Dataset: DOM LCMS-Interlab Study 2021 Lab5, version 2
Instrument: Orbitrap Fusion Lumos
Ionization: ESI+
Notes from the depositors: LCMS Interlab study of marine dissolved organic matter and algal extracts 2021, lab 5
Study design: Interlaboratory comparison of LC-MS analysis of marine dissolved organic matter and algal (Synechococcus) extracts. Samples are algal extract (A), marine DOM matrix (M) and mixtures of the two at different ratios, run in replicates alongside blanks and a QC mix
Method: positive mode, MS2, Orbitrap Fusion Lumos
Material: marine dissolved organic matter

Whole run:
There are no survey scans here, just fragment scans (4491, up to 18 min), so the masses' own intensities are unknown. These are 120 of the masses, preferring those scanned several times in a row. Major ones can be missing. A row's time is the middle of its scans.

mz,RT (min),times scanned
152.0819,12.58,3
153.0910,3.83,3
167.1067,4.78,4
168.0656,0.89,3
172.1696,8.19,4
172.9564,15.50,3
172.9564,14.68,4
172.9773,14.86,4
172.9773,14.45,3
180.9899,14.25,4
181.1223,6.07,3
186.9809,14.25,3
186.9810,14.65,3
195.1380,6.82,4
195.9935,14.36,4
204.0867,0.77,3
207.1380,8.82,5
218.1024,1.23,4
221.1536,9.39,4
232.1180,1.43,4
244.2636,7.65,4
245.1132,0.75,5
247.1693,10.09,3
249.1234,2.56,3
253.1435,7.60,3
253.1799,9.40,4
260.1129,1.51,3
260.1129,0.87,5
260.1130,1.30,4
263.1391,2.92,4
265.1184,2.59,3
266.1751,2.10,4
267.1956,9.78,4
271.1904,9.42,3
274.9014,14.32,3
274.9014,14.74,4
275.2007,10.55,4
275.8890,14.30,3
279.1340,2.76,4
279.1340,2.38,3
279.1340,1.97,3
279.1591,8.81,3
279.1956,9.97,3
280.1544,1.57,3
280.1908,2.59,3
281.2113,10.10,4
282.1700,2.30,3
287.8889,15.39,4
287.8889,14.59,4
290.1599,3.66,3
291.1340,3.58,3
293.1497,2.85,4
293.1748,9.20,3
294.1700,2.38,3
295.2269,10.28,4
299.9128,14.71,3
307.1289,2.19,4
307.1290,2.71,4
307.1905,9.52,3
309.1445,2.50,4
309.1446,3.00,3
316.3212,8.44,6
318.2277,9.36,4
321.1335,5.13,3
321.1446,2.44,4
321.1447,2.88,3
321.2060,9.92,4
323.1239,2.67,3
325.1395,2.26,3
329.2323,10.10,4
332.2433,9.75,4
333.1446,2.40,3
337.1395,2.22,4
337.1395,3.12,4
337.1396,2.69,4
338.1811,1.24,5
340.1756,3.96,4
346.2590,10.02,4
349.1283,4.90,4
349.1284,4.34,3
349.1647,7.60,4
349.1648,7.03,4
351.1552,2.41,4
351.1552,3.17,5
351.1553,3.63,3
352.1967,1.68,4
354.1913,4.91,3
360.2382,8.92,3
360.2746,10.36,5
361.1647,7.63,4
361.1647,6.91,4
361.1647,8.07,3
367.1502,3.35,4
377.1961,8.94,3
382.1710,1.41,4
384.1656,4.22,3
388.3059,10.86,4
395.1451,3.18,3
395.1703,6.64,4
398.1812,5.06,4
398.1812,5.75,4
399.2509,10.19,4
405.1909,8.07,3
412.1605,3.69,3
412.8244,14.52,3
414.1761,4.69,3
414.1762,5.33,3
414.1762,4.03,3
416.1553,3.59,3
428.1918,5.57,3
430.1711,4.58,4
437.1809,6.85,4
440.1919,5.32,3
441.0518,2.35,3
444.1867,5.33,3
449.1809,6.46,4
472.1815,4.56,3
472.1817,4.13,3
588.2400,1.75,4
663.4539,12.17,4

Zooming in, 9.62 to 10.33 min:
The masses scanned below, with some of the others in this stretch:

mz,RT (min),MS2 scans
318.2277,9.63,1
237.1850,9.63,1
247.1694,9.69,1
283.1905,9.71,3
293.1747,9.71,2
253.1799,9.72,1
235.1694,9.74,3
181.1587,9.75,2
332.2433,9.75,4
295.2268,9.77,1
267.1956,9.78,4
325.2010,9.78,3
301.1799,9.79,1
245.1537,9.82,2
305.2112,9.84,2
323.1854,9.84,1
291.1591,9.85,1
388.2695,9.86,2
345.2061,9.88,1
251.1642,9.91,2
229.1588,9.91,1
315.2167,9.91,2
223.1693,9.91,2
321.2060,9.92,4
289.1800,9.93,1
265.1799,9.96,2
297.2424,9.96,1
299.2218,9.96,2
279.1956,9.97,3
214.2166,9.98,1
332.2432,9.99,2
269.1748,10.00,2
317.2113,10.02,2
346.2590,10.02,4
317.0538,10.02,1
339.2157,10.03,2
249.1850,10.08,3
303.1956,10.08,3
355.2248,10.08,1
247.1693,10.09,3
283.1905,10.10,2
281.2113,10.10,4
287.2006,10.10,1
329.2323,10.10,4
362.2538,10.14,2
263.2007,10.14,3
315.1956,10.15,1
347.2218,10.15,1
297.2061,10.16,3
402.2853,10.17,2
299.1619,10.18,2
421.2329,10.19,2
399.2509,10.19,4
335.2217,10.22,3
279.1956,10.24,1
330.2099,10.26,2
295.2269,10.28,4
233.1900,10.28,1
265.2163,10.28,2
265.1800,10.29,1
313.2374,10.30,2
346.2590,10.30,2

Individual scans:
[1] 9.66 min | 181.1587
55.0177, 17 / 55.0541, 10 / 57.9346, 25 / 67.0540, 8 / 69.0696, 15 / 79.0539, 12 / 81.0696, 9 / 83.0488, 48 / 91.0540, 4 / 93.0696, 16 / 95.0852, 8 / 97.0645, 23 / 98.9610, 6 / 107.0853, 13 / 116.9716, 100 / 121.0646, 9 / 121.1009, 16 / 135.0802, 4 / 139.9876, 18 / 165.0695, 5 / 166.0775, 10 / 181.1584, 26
Ion formula C12H21O+; adduct and structure open.
Peak formulas, by exact mass:
- 55.0177 C3H3O+
- 55.0541 C4H7+
- 67.0540 C5H7+
- 69.0696 C5H9+
- 79.0539 C6H7+
- 81.0696 C6H9+
- 83.0488 C5H7O+ loss of C7H14
- 91.0540 C7H7+
- 93.0696 C7H9+ loss of C5H12O
- 95.0852 C7H11+ loss of C5H10O
- 97.0645 C6H9O+ loss of C6H12
- 107.0853 C8H11+ loss of C4H10O
- 121.1009 C9H13+ loss of C3H8O
- 181.1584 precursor

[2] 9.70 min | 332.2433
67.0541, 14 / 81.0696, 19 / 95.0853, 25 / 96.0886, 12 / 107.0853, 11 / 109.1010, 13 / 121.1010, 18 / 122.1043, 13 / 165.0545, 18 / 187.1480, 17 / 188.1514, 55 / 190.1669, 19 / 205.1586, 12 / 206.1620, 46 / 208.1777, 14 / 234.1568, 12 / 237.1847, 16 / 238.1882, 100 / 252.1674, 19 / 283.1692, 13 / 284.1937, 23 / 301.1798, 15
C17H34NO5+; most likely C17H30O5 as [M+NH4]+. No structure assigned. Some main peaks are unassigned, so the spectrum may be mixed.

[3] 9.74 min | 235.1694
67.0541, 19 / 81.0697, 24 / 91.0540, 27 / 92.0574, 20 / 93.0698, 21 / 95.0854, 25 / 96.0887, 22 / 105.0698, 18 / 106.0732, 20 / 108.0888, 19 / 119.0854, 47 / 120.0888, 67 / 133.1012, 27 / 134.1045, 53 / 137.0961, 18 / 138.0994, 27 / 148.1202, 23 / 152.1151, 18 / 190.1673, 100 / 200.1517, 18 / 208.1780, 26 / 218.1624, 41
Tentative composition C15H23O2+. Some main peaks are unassigned, so the spectrum may be mixed.

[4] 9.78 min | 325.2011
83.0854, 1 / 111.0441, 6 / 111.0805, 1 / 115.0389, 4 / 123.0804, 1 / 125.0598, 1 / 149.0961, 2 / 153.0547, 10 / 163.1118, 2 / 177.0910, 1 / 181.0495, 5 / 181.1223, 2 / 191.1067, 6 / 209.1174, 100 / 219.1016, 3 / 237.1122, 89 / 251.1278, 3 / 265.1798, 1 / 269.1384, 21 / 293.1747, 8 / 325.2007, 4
C18H29O5+; most likely C18H28O5 as [M+H]+. No structure assigned.
Peak formulas, by exact mass:
- 111.0441 C6H7O2+
- 153.0547 C8H9O3+
- 181.0495 C9H9O4+
- 191.1067 C12H15O2+
- 209.1174 C12H17O3+
- 237.1122 C13H17O4+ loss of C5H12O
- 269.1384 C14H21O5+ loss of C4H8
- 293.1747 C17H25O4+ loss of CH4O
- 325.2007 precursor

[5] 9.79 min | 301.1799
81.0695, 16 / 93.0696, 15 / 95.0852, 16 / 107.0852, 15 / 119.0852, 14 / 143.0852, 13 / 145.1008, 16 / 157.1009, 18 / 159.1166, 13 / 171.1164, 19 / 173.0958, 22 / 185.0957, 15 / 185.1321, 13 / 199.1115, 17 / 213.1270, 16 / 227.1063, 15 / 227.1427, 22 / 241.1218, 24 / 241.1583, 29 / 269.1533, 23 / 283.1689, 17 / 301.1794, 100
Ion formula C19H25O3+; adduct and structure open.
Peak formulas, by exact mass:
- 81.0695 C6H9+
- 93.0696 C7H9+
- 95.0852 C7H11+
- 107.0852 C8H11+
- 119.0852 C9H11+
- 143.0852 C11H11+
- 145.1008 C11H13+
- 157.1009 C12H13+
- 159.1166 C12H15+
- 171.1164 C13H15+
- 173.0958 C12H13O+
- 185.0957 C13H13O+
- 185.1321 C14H17+
- 199.1115 C14H15O+
- 213.1270 C15H17O+ loss of C4H8O2
- 227.1063 C15H15O2+ loss of C4H10O
- 227.1427 C16H19O+ loss of C3H6O2
- 241.1218 C16H17O2+ loss of C3H8O
- 241.1583 C17H21O+ loss of C2H4O2
- 269.1533 C18H21O2+ loss of CH4O
- 283.1689 C19H23O2+ loss of H2O
- 301.1794 precursor

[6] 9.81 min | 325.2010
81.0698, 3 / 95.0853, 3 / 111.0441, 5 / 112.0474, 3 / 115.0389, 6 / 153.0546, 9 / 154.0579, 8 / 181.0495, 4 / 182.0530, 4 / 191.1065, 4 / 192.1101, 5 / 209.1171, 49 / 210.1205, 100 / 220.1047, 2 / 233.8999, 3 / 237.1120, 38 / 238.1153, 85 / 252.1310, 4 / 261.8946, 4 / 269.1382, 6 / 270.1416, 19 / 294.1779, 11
Tentative composition C18H29O5+. This scan alone may not settle the call. Some main peaks are unassigned, so the spectrum may be mixed.

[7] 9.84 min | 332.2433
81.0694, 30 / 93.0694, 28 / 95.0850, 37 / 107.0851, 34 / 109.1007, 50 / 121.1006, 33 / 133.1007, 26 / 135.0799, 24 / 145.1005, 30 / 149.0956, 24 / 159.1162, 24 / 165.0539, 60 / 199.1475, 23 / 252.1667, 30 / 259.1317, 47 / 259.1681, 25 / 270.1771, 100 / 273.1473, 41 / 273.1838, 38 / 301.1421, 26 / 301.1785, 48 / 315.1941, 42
Tentative composition C17H34NO5+.
Peak formulas, by exact mass:
- 81.0694 C6H9+
- 93.0694 C7H9+
- 95.0850 C7H11+
- 107.0851 C8H11+
- 109.1007 C8H13+
- 121.1006 C9H13+
- 133.1007 C10H13+
- 135.0799 C9H11O+
- 145.1005 C11H13+
- 149.0956 C10H13O+
- 159.1162 C12H15+
- 165.0539 C9H9O3+
- 199.1475 C15H19+

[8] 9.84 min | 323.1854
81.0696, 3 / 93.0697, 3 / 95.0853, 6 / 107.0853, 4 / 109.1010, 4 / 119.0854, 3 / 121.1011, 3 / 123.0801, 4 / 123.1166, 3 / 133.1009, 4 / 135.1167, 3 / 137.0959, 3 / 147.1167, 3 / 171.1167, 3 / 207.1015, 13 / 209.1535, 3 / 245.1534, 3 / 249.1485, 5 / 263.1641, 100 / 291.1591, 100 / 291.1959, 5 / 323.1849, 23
C18H27O5+; most likely C18H26O5 as [M+H]+. No structure assigned.
Peak formulas, by exact mass:
- 95.0853 C7H11+
- 109.1010 C8H13+
- 207.1015 C12H15O3+
- 249.1485 C15H21O3+ loss of C3H6O2
- 263.1641 C16H23O3+ loss of C2H4O2
- 291.1591 C17H23O4+ loss of CH4O
- 323.1849 precursor

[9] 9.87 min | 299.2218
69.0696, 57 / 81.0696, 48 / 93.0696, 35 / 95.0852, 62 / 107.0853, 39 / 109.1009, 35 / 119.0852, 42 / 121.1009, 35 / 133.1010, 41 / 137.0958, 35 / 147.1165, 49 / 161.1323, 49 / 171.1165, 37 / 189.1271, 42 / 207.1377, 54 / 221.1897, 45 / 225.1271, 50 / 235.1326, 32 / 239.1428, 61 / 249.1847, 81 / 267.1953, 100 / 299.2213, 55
C17H31O4+; most likely C17H30O4 as [M+H]+. No structure assigned.
Peak formulas, by exact mass:
- 69.0696 C5H9+
- 81.0696 C6H9+
- 93.0696 C7H9+
- 95.0852 C7H11+
- 107.0853 C8H11+
- 109.1009 C8H13+
- 119.0852 C9H11+
- 121.1009 C9H13+
- 133.1010 C10H13+
- 137.0958 C9H13O+
- 147.1165 C11H15+
- 161.1323 C12H17+
- 221.1897 C15H25O+ loss of C2H6O3
- 249.1847 C16H25O2+
- 267.1953 C16H27O3+ loss of CH4O
- 299.2213 precursor

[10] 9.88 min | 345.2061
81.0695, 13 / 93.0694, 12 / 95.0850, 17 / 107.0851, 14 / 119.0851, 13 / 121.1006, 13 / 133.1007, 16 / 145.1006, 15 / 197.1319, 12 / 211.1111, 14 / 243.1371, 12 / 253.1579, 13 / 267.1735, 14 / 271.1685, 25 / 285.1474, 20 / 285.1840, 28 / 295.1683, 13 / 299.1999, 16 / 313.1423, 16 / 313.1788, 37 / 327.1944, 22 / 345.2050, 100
Ion formula C21H29O4+; adduct and structure open.
Peak formulas, by exact mass:
- 81.0695 C6H9+
- 93.0694 C7H9+
- 95.0850 C7H11+
- 107.0851 C8H11+
- 119.0851 C9H11+
- 121.1006 C9H13+
- 133.1007 C10H13+
- 145.1006 C11H13+
- 197.1319 C15H17+
- 211.1111 C15H15O+
- 243.1371 C16H19O2+
- 253.1579 C18H21O+ loss of C3H8O3
- 267.1735 C19H23O+ loss of C2H6O3
- 271.1685 C18H23O2+ loss of C3H6O2
- 285.1474 C18H21O3+ loss of C3H8O
- 285.1840 C19H25O2+ loss of C2H4O2
- 295.1683 C20H23O2+
- 299.1999 C20H27O2+ loss of CH2O2
- 313.1788 C20H25O3+ loss of CH4O
- 327.1944 C21H27O3+ loss of H2O
- 345.2050 precursor

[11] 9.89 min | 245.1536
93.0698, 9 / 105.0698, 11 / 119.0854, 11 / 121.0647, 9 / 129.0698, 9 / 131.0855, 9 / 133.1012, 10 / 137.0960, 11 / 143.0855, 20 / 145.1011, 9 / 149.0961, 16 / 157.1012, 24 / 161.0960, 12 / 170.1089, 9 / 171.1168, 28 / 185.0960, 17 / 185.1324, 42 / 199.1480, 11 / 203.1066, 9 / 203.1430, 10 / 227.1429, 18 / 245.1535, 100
Ion formula C16H21O2+; adduct and structure open.
Peak formulas, by exact mass:
- 93.0698 C7H9+
- 105.0698 C8H9+
- 119.0854 C9H11+
- 121.0647 C8H9O+
- 129.0698 C10H9+
- 131.0855 C10H11+
- 133.1012 C10H13+
- 137.0960 C9H13O+
- 143.0855 C11H11+
- 145.1011 C11H13+
- 149.0961 C10H13O+ loss of C6H8O
- 157.1012 C12H13+ loss of C4H8O2
- 161.0960 C11H13O+ loss of C5H8O
- 170.1089 C13H14+•
- 171.1168 C13H15+ loss of C3H6O2
- 185.0960 C13H13O+ loss of C3H8O
- 185.1324 C14H17+ loss of C2H4O2
- 199.1480 C15H19+ loss of CH2O2
- 203.1066 C13H15O2+ loss of C3H6
- 203.1430 C14H19O+ loss of C2H2O
- 227.1429 C16H19O+ loss of H2O
- 245.1535 precursor

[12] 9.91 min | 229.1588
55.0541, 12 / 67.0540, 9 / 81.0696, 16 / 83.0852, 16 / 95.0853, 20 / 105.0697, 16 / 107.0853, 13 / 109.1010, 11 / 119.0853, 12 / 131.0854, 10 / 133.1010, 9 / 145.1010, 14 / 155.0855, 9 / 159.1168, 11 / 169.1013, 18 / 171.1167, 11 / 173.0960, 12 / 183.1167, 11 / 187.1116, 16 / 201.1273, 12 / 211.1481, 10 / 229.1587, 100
Ion formula C16H21O+; adduct and structure open.
Peak formulas, by exact mass:
- 55.0541 C4H7+
- 67.0540 C5H7+
- 81.0696 C6H9+
- 83.0852 C6H11+
- 95.0853 C7H11+
- 105.0697 C8H9+
- 107.0853 C8H11+
- 109.1010 C8H13+
- 119.0853 C9H11+
- 131.0854 C10H11+ loss of C6H10O
- 133.1010 C10H13+ loss of C6H8O
- 145.1010 C11H13+ loss of C5H8O
- 155.0855 C12H11+ loss of C4H10O
- 159.1168 C12H15+ loss of C4H6O
- 169.1013 C13H13+ loss of C3H8O
- 171.1167 C13H15+ loss of C3H6O
- 173.0960 C12H13O+ loss of C4H8
- 183.1167 C14H15+ loss of C2H6O
- 187.1116 C13H15O+ loss of C3H6
- 201.1273 C14H17O+ loss of C2H4
- 211.1481 C16H19+ loss of H2O
- 229.1587 precursor

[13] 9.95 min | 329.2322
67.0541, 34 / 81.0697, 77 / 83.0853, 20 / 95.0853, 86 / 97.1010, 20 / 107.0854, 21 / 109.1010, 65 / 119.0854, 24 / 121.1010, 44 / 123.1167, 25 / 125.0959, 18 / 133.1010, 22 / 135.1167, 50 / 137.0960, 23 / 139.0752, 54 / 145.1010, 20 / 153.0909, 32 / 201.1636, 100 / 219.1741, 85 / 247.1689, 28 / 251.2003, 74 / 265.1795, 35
C18H33O5+; most likely C18H32O5 as [M+H]+. No structure assigned.
Peak formulas, by exact mass:
- 67.0541 C5H7+
- 81.0697 C6H9+
- 83.0853 C6H11+
- 95.0853 C7H11+
- 97.1010 C7H13+
- 107.0854 C8H11+
- 109.1010 C8H13+
- 119.0854 C9H11+
- 121.1010 C9H13+
- 123.1167 C9H15+
- 125.0959 C8H13O+
- 133.1010 C10H13+
- 135.1167 C10H15+
- 137.0960 C9H13O+
- 139.0752 C8H11O2+
- 145.1010 C11H13+
- 153.0909 C9H13O2+
- 201.1636 C15H21+
- 219.1741 C15H23O+
- 247.1689 C16H23O2+
- 251.2003 C16H27O2+ loss of C2H6O3
- 265.1795 C16H25O3+

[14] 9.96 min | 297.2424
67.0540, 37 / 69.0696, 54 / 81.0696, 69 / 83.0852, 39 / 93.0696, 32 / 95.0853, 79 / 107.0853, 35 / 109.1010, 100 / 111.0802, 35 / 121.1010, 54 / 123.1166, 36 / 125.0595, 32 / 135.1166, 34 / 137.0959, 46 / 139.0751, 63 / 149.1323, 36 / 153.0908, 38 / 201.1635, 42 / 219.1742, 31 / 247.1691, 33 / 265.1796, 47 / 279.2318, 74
Ion formula C18H33O3+; adduct and structure open.
Peak formulas, by exact mass:
- 67.0540 C5H7+
- 69.0696 C5H9+
- 81.0696 C6H9+
- 83.0852 C6H11+
- 93.0696 C7H9+
- 95.0853 C7H11+
- 107.0853 C8H11+
- 109.1010 C8H13+
- 111.0802 C7H11O+
- 121.1010 C9H13+
- 123.1166 C9H15+
- 125.0595 C7H9O2+
- 135.1166 C10H15+
- 137.0959 C9H13O+
- 139.0751 C8H11O2+
- 149.1323 C11H17+
- 153.0908 C9H13O2+
- 201.1635 C15H21+
- 219.1742 C15H23O+
- 279.2318 C18H31O2+ loss of H2O

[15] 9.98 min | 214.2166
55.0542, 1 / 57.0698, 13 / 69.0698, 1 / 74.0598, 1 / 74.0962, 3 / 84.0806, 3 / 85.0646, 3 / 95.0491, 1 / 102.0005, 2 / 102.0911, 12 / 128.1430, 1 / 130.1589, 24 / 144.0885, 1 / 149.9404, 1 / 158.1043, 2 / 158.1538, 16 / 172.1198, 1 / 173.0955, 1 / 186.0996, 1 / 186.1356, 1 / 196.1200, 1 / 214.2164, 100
C13H28NO+; most likely C13H27NO as [M+H]+. No structure assigned.
Peak formulas, by exact mass:
- 57.0698 C4H9+
- 74.0962 C4H12N+
- 84.0806 C5H10N+
- 85.0646 C5H9O+
- 102.0911 C5H12NO+
- 128.1430 C8H18N+ loss of C5H10O
- 130.1589 C8H20N+ loss of C5H8O
- 158.1538 C9H20NO+ loss of C4H8
- 214.2164 precursor
Ranked candidates for C13H27NO [M+H]+:
- N,N-dibutylpentanamide, CCCCC(=O)N(CCCC)CCCC 0.17
- something else 0.83

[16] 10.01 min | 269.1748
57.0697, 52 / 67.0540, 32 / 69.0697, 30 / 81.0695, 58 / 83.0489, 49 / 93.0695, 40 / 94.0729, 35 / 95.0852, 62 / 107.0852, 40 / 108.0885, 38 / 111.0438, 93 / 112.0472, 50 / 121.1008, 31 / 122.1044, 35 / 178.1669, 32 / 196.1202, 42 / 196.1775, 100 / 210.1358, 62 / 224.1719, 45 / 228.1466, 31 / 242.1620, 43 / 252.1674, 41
Ion formula C15H25O4+; adduct and structure open. This scan alone may not settle the call. Some main peaks are unassigned, so the spectrum may be mixed.

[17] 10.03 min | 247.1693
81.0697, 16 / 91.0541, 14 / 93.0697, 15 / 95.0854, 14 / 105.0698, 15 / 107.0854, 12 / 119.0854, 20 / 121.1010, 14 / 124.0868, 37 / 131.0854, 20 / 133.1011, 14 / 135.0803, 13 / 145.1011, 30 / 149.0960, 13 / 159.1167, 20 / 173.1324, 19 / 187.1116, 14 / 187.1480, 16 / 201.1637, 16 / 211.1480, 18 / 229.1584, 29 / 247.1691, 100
Ion formula C16H23O2+; adduct and structure open.
Peak formulas, by exact mass:
- 81.0697 C6H9+
- 91.0541 C7H7+
- 93.0697 C7H9+
- 95.0854 C7H11+
- 105.0698 C8H9+
- 107.0854 C8H11+
- 119.0854 C9H11+
- 121.1010 C9H13+
- 131.0854 C10H11+
- 133.1011 C10H13+
- 135.0803 C9H11O+
- 145.1011 C11H13+
- 149.0960 C10H13O+ loss of C6H10O
- 159.1167 C12H15+ loss of C4H8O2
- 173.1324 C13H17+ loss of C3H6O2
- 187.1116 C13H15O+ loss of C3H8O
- 187.1480 C14H19+ loss of C2H4O2
- 201.1637 C15H21+ loss of CH2O2
- 211.1480 C16H19+ loss of 2 H2O
- 229.1584 C16H21O+ loss of H2O
- 247.1691 precursor

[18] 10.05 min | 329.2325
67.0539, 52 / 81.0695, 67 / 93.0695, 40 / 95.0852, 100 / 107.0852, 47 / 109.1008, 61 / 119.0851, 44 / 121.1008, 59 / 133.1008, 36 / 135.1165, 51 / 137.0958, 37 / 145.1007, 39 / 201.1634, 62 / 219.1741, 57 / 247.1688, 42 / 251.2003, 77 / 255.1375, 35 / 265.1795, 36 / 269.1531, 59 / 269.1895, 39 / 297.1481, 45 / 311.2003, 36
C18H33O5+; most likely C18H32O5 as [M+H]+. No structure assigned.
Peak formulas, by exact mass:
- 67.0539 C5H7+
- 81.0695 C6H9+
- 93.0695 C7H9+
- 95.0852 C7H11+
- 107.0852 C8H11+
- 109.1008 C8H13+
- 119.0851 C9H11+
- 121.1008 C9H13+
- 133.1008 C10H13+
- 135.1165 C10H15+
- 137.0958 C9H13O+
- 145.1007 C11H13+
- 201.1634 C15H21+
- 219.1741 C15H23O+
- 247.1688 C16H23O2+
- 251.2003 C16H27O2+ loss of C2H6O3
- 265.1795 C16H25O3+

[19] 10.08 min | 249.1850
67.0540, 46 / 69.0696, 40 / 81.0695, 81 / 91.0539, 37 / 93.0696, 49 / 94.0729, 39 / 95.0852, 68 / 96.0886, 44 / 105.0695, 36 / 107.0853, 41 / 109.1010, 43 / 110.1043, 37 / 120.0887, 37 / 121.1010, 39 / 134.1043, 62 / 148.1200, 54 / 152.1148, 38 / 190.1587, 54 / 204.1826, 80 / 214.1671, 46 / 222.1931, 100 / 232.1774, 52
Ion formula C16H25O2+; adduct and structure open. Some main peaks are unassigned, so the spectrum may be mixed.

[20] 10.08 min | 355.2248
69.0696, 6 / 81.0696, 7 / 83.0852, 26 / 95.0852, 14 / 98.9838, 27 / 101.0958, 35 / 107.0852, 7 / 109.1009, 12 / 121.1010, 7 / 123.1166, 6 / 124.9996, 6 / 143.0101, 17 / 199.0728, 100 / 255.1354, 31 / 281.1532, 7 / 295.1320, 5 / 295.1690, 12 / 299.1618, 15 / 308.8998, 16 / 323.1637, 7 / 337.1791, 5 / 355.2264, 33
C16H36O6P+; most likely C16H35O6P as [M+H]+. No structure assigned. Likely class: Organic phosphoric acids and derivatives.
Peak formulas, by exact mass:
- 69.0696 C5H9+
- 81.0696 C6H9+
- 83.0852 C6H11+
- 95.0852 C7H11+
- 98.9838 H4O4P+
- 101.0958 C6H13O+
- 107.0852 C8H11+
- 109.1009 C8H13+
- 121.1010 C9H13+
- 123.1166 C9H15+
- 124.9996 C2H6O4P+
- 143.0101 C2H8O5P+
- 199.0728 C6H16O5P+
- 255.1354 C10H24O5P+
- 299.1618 C12H28O6P+ loss of C4H8
- 355.2264 precursor
Ranked candidates for C16H35O6P [M+H]+:
- CCCCOCCOP(=O)(OCCCC)OCCOCCCC (in silico) 0.22
- something else 0.78

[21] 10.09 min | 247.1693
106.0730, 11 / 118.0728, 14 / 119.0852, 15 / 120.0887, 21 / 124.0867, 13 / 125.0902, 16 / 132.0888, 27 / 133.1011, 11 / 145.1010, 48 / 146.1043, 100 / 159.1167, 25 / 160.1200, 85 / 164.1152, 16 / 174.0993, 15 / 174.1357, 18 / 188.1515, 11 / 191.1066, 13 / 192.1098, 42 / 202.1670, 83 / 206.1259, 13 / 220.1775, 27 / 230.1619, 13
Ion formula C16H23O2+; adduct and structure open. This scan alone may not settle the call. Some main peaks are unassigned, so the spectrum may be mixed.

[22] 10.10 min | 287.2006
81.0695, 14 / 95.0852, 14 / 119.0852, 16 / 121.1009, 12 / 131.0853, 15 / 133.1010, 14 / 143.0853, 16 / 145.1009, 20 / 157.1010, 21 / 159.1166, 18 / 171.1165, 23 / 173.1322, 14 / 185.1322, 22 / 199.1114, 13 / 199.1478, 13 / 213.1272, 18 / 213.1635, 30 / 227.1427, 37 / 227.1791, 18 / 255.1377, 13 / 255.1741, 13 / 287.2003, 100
Ion formula C19H27O2+; adduct and structure open.
Peak formulas, by exact mass:
- 81.0695 C6H9+
- 95.0852 C7H11+
- 119.0852 C9H11+
- 121.1009 C9H13+
- 131.0853 C10H11+
- 133.1010 C10H13+
- 143.0853 C11H11+
- 145.1009 C11H13+
- 157.1010 C12H13+
- 159.1166 C12H15+
- 171.1165 C13H15+
- 173.1322 C13H17+
- 185.1322 C14H17+
- 199.1114 C14H15O+ loss of C5H12O
- 199.1478 C15H19+ loss of C4H8O2
- 213.1272 C15H17O+ loss of C4H10O
- 213.1635 C16H21+ loss of C3H6O2
- 227.1427 C16H19O+ loss of C3H8O
- 227.1791 C17H23+ loss of C2H4O2
- 255.1741 C18H23O+ loss of CH4O
- 287.2003 precursor

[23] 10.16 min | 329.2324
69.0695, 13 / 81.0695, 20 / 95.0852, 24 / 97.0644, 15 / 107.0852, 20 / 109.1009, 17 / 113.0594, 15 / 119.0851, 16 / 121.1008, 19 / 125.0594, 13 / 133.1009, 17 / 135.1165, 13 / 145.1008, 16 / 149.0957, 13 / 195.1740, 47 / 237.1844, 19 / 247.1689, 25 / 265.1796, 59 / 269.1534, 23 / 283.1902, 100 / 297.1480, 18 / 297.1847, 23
C18H33O5+; most likely C18H32O5 as [M+H]+. No structure assigned.
Peak formulas, by exact mass:
- 69.0695 C5H9+
- 81.0695 C6H9+
- 95.0852 C7H11+
- 97.0644 C6H9O+
- 107.0852 C8H11+
- 109.1009 C8H13+
- 113.0594 C6H9O2+
- 119.0851 C9H11+
- 121.1008 C9H13+
- 125.0594 C7H9O2+
- 133.1009 C10H13+
- 135.1165 C10H15+
- 145.1008 C11H13+
- 149.0957 C10H13O+
- 195.1740 C13H23O+
- 237.1844 C15H25O2+ loss of C3H8O3
- 247.1689 C16H23O2+
- 265.1796 C16H25O3+
- 283.1902 C16H27O4+ loss of C2H6O

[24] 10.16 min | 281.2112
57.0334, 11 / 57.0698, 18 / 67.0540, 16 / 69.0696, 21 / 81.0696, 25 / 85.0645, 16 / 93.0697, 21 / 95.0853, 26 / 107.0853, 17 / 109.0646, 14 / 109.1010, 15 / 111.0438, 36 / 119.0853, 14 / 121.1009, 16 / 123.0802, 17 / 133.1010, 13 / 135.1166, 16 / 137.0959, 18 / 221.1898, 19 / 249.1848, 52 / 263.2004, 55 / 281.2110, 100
Ion formula C17H29O3+; adduct and structure open.
Peak formulas, by exact mass:
- 57.0334 C3H5O+
- 57.0698 C4H9+
- 67.0540 C5H7+
- 69.0696 C5H9+
- 81.0696 C6H9+
- 85.0645 C5H9O+
- 93.0697 C7H9+
- 95.0853 C7H11+
- 107.0853 C8H11+
- 109.0646 C7H9O+
- 109.1010 C8H13+
- 111.0438 C6H7O2+
- 119.0853 C9H11+
- 121.1009 C9H13+
- 123.0802 C8H11O+
- 133.1010 C10H13+
- 135.1166 C10H15+
- 137.0959 C9H13O+
- 221.1898 C15H25O+ loss of C2H4O2
- 249.1848 C16H25O2+ loss of CH4O
- 263.2004 C17H27O2+ loss of H2O
- 281.2110 precursor

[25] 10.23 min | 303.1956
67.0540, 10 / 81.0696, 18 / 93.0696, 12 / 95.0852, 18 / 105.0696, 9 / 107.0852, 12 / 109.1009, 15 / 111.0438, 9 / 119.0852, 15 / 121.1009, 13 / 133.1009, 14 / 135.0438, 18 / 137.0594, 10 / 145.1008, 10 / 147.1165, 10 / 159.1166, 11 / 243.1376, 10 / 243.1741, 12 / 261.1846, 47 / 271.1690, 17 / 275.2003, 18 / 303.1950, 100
Ion formula C19H27O3+; adduct and structure open.
Peak formulas, by exact mass:
- 67.0540 C5H7+
- 81.0696 C6H9+
- 93.0696 C7H9+
- 95.0852 C7H11+
- 105.0696 C8H9+
- 107.0852 C8H11+
- 109.1009 C8H13+
- 111.0438 C6H7O2+
- 119.0852 C9H11+
- 121.1009 C9H13+
- 133.1009 C10H13+
- 135.0438 C8H7O2+
- 137.0594 C8H9O2+
- 145.1008 C11H13+
- 147.1165 C11H15+
- 159.1166 C12H15+
- 243.1376 C16H19O2+ loss of C3H8O
- 243.1741 C17H23O+ loss of C2H4O2
- 261.1846 C17H25O2+ loss of C2H2O
- 271.1690 C18H23O2+ loss of CH4O
- 275.2003 C18H27O2+ loss of CO
- 303.1950 precursor

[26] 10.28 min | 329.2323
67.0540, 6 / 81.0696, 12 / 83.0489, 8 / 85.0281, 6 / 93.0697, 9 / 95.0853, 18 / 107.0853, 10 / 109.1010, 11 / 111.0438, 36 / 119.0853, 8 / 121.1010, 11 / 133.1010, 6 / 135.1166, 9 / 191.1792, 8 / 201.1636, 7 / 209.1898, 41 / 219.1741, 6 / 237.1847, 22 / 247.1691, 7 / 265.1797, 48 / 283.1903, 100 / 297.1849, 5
C18H33O5+; most likely C18H32O5 as [M+H]+. No structure assigned.
Peak formulas, by exact mass:
- 67.0540 C5H7+
- 81.0696 C6H9+
- 83.0489 C5H7O+
- 85.0281 C4H5O2+
- 93.0697 C7H9+
- 95.0853 C7H11+
- 107.0853 C8H11+
- 109.1010 C8H13+
- 111.0438 C6H7O2+
- 119.0853 C9H11+
- 121.1010 C9H13+
- 133.1010 C10H13+
- 135.1166 C10H15+
- 191.1792 C14H23+
- 201.1636 C15H21+
- 209.1898 C14H25O+
- 219.1741 C15H23O+
- 237.1847 C15H25O2+ loss of C3H8O3
- 247.1691 C16H23O2+
- 265.1797 C16H25O3+
- 283.1903 C16H27O4+ loss of C2H6O

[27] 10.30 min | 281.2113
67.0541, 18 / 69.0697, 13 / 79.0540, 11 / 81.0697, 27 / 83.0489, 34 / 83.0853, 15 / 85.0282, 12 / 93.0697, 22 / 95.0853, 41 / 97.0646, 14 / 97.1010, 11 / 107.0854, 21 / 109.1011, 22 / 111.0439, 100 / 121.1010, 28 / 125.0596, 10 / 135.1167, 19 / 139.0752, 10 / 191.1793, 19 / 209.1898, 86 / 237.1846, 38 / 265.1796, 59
Tentative composition C17H29O3+.
Peak formulas, by exact mass:
- 67.0541 C5H7+
- 69.0697 C5H9+
- 79.0540 C6H7+
- 81.0697 C6H9+
- 83.0489 C5H7O+
- 83.0853 C6H11+
- 85.0282 C4H5O2+
- 93.0697 C7H9+
- 95.0853 C7H11+
- 97.0646 C6H9O+
- 97.1010 C7H13+
- 107.0854 C8H11+
- 109.1011 C8H13+
- 111.0439 C6H7O2+
- 121.1010 C9H13+
- 125.0596 C7H9O2+
- 135.1167 C10H15+
- 139.0752 C8H11O2+
- 191.1793 C14H23+ loss of C3H6O3
- 209.1898 C14H25O+ loss of C3H4O2
- 237.1846 C15H25O2+ loss of C2H4O
- 265.1796 C16H25O3+ loss of CH4

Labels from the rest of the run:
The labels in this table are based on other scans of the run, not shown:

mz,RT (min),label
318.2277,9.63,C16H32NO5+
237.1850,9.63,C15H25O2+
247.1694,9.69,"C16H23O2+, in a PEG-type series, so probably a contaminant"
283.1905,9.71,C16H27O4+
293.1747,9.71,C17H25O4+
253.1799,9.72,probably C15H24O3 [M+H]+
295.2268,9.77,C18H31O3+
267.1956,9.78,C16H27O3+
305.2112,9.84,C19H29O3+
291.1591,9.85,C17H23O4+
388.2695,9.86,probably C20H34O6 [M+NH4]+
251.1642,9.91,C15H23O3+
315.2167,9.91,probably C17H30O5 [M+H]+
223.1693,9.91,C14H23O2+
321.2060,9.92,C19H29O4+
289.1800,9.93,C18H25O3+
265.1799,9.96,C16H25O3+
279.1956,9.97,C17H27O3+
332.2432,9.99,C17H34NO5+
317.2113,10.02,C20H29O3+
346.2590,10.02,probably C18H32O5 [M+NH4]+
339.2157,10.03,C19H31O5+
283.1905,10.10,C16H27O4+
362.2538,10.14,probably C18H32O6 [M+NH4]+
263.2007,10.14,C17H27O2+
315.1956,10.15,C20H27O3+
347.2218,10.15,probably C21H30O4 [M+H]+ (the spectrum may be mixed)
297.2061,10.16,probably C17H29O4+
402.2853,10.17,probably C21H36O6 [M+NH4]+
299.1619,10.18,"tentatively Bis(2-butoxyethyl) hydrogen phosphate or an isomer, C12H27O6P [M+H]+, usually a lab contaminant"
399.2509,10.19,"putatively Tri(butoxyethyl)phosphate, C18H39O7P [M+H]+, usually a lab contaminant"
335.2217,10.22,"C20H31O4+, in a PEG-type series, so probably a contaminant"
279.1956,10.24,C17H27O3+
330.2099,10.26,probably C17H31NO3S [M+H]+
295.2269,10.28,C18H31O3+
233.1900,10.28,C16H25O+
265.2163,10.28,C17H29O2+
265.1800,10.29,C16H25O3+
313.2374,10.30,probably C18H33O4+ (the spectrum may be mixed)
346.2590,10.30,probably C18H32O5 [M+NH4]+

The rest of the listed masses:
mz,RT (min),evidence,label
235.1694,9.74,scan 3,tentatively C15H23O2+ (the spectrum may be mixed)
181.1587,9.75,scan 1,C12H21O+
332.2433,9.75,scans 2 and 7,probably C17H30O5 [M+NH4]+ (the spectrum may be mixed)
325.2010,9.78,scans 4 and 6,probably C18H28O5 [M+H]+
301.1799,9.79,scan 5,C19H25O3+
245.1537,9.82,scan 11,C16H21O2+
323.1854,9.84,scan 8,probably C18H26O5 [M+H]+
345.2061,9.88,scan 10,C21H29O4+
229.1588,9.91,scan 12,C16H21O+
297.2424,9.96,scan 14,C18H33O3+
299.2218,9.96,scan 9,probably C17H30O4 [M+H]+
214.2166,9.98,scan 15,probably C13H27NO [M+H]+
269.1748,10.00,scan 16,probably C15H25O4+ (the spectrum may be mixed)
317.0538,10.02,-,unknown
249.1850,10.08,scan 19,"probably C16H25O2+ (the spectrum may be mixed), in a PEG-type series, so probably a contaminant"
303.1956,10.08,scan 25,C19H27O3+
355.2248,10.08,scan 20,probably C16H35O6P [M+H]+
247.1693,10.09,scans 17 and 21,"C16H23O2+, in a PEG-type series, so probably a contaminant"
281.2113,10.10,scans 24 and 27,C17H29O3+
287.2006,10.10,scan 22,C19H27O2+
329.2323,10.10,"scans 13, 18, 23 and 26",probably C18H32O5 [M+H]+
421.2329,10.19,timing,"probably [M+Na]+ of the molecule that gives 399.2509 (putatively Tri(butoxyethyl)phosphate), usually a lab contaminant"

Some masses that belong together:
- At 10.19 min, 2 masses probably come from one molecule, putatively Tri(butoxyethyl)phosphate (C18H39O7P), usually a lab contaminant: 399.2509 [M+H]+ and 421.2329 [M+Na]+.